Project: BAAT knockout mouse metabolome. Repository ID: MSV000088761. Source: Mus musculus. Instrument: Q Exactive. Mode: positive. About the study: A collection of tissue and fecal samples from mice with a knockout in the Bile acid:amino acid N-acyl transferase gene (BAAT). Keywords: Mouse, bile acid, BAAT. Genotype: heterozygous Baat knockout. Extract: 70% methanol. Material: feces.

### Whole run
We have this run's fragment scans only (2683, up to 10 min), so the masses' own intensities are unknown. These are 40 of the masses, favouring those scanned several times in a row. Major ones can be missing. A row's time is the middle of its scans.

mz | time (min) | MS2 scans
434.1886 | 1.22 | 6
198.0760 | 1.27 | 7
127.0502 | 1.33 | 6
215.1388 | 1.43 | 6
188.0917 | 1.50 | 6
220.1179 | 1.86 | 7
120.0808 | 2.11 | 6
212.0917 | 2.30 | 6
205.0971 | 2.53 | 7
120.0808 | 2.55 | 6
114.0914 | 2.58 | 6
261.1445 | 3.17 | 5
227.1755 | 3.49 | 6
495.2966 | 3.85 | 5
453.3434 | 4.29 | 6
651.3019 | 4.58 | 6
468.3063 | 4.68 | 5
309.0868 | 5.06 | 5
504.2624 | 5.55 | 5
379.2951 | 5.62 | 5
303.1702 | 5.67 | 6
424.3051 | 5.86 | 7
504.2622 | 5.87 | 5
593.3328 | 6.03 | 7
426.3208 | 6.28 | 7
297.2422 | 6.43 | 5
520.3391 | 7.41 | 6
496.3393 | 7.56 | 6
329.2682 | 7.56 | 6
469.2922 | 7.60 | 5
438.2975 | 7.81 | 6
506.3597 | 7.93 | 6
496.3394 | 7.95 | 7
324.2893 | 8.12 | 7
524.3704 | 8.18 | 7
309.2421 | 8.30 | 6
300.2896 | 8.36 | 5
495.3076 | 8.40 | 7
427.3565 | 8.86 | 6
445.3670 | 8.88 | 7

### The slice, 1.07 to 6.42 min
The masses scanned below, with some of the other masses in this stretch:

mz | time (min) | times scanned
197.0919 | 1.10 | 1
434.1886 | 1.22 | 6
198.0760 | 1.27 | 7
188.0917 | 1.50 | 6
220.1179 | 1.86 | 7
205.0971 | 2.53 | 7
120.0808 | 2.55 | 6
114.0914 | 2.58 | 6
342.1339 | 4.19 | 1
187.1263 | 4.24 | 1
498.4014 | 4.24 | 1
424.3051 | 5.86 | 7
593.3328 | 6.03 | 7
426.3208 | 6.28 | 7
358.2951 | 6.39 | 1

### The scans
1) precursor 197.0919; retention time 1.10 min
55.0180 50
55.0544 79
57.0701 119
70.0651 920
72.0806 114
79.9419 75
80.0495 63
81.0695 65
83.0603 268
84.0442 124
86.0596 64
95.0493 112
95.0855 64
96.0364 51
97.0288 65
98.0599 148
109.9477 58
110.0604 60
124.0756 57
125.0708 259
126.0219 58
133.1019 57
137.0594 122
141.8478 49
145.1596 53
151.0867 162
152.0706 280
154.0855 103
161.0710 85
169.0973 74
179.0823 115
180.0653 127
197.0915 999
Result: Composition C9H13N2O3+; not identified further. (p = 0.95).
Peaks:
- 197.0915 = C9H13N2O3+ precursor
- 180.0653 = C9H10NO3+ (NH3 lost)
- 179.0823 = C9H11N2O2+ (H2O lost)
- 169.0973 = C8H13N2O2+ (CO lost)
- 161.0710 = C9H9N2O+ (2 H2O lost)
- 154.0855 = C8H12NO2+ (HNCO lost)
- 152.0706 = C8H10NO2+ (CH3NO lost)
- 151.0867 = C8H11N2O+ (CH2O2 lost)
- 137.0594 = C8H9O2+ (CH4N2O lost)
- 125.0708 = C6H9N2O+ (C3H4O2 lost)
- 124.0756 = C7H10NO+ (C2H3NO2 lost)
- 110.0604 = C6H8NO+ (C3H5NO2 lost)
- 98.0599 = C5H8NO+ (C4H5NO2 lost)
- 97.0288 = C5H5O2+ (C4H8N2O lost)
- 95.0855 = C7H11+ (C2H2N2O3 lost)
- 95.0493 = C6H7O+ (C3H6N2O2 lost)
- 86.0596 = C4H8NO+ (C5H5NO2 lost)
- 84.0442 = C4H6NO+ (C5H7NO2 lost)
- 83.0603 = C4H7N2+ (C5H6O3 lost)
- 81.0695 = C6H9+ (C3H4N2O3 lost)
- 80.0495 = C5H6N+ (C4H7NO3 lost)
- 72.0806 = C4H10N+ (C5H3NO3 lost)
- 70.0651 = C4H8N+ (C5H5NO3 lost)
- 57.0701 = C4H9+ (C5H4N2O3 lost)
- 55.0544 = C4H7+ (C5H6N2O3 lost)
- 55.0180 = C3H3O+ (C6H10N2O2 lost)

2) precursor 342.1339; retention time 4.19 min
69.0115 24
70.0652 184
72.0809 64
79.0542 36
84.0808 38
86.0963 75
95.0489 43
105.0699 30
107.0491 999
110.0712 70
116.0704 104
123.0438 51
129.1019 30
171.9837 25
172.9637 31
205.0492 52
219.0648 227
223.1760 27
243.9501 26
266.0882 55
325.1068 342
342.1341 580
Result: Tentative composition C19H20NO5+. (p = 0.59).
Possible structures for C19H19NO5 [M+H]+ (probability):
- O=C1CC(c2ccc(O)cc2)Oc2cc(O)c(C3CCCN3)c(O)c21 0.20
- NCCc1cc(O)c(O)c2c(=O)cc(CCc3ccc(O)cc3)oc12 (in silico) 0.03
- something else 0.77
Peaks:
- 342.1341 = C19H20NO5+ precursor
- 325.1068 = C19H17O5+ (NH3 lost)
- 219.0648 = C12H11O4+ (C7H9NO lost)
- 205.0492 = C11H9O4+ (C8H11NO lost)
- 123.0438 = C7H7O2+
- 116.0704 = C5H10NO2+
- 107.0491 = C7H7O+
- 95.0489 = C6H7O+
- 86.0963 = C5H12N+
- 72.0809 = C4H10N+
- 70.0652 = C4H8N+

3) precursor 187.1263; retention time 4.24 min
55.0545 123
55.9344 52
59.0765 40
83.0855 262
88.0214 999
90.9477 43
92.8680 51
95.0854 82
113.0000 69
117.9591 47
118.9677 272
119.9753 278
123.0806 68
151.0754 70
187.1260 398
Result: Likely 3-cyclohexyl-1,1-dimethylthiourea, CN(C)C(=S)NC1CCCCC1 (C9H18N2S, [M+H]+). (p = 0.72).
Possible structures for C9H18N2S [M+H]+ (probability):
- 3-cyclohexyl-1,1-dimethylthiourea, CN(C)C(=S)NC1CCCCC1 0.72
- something else 0.28
Peaks:
- 187.1260 = C9H19N2S+ precursor
- 95.0854 = C7H11+ (C2H8N2S lost)
- 88.0214 = C3H6NS+ (C6H13N lost)
- 83.0855 = C6H11+ from *C1CCCCC1
- 55.0545 = C4H7+ (C5H12N2S lost)

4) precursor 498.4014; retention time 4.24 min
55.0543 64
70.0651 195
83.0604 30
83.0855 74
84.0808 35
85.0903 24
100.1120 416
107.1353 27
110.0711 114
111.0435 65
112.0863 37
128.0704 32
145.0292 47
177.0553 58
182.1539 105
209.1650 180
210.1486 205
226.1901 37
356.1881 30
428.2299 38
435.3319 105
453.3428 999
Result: Tentative composition C25H56NO8+. This spectrum alone may not be enough to confirm it. (p = 0.57).
Peaks:
- 453.3428 = C23H49O8+ (C2H7N lost)
- 435.3319 = C23H47O7+
- 210.1486 = C12H20NO2+
- 182.1539 = C11H20NO+
- 111.0435 = C6H7O2+
- 83.0855 = C6H11+
- 55.0543 = C4H7+

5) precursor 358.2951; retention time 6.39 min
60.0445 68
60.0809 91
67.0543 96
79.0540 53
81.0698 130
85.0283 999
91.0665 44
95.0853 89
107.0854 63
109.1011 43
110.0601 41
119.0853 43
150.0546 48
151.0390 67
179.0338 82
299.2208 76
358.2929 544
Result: Level 3: CAR 13:0 | C20H39NO4 | [M+H]+.
Peaks:
- 358.2929 = C20H40NO4+ precursor
- 299.2208 = C17H31O4+ (C3H9N lost)
- 119.0853 = C9H11+
- 110.0601 = C6H8NO+
- 109.1011 = C8H13+
- 107.0854 = C8H11+
- 95.0853 = C7H11+
- 85.0283 = C4H5O2+
- 81.0698 = C6H9+
- 79.0540 = C6H7+
- 67.0543 = C5H7+
- 60.0809 = C3H10N+
- 60.0445 = C2H6NO+

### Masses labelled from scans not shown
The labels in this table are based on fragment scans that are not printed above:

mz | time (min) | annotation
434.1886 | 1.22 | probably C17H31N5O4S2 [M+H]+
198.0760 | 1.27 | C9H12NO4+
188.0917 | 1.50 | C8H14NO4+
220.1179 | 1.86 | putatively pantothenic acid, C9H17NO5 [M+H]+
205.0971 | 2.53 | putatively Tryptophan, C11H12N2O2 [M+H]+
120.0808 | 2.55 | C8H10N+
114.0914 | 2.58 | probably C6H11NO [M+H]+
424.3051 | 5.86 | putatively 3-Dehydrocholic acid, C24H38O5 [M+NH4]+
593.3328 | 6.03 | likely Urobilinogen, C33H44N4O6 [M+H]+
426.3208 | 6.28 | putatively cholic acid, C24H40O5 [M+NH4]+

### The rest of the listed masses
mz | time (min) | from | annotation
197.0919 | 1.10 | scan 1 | C9H13N2O3+
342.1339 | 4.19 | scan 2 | tentatively C19H20NO5+
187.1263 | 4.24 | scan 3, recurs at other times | likely 3-cyclohexyl-1,1-dimethylthiourea, C9H18N2S [M+H]+ (perhaps background, or a peak's tail)
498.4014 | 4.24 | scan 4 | tentatively C25H56NO8+
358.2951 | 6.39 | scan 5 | CAR 13:0, C20H39NO4 [M+H]+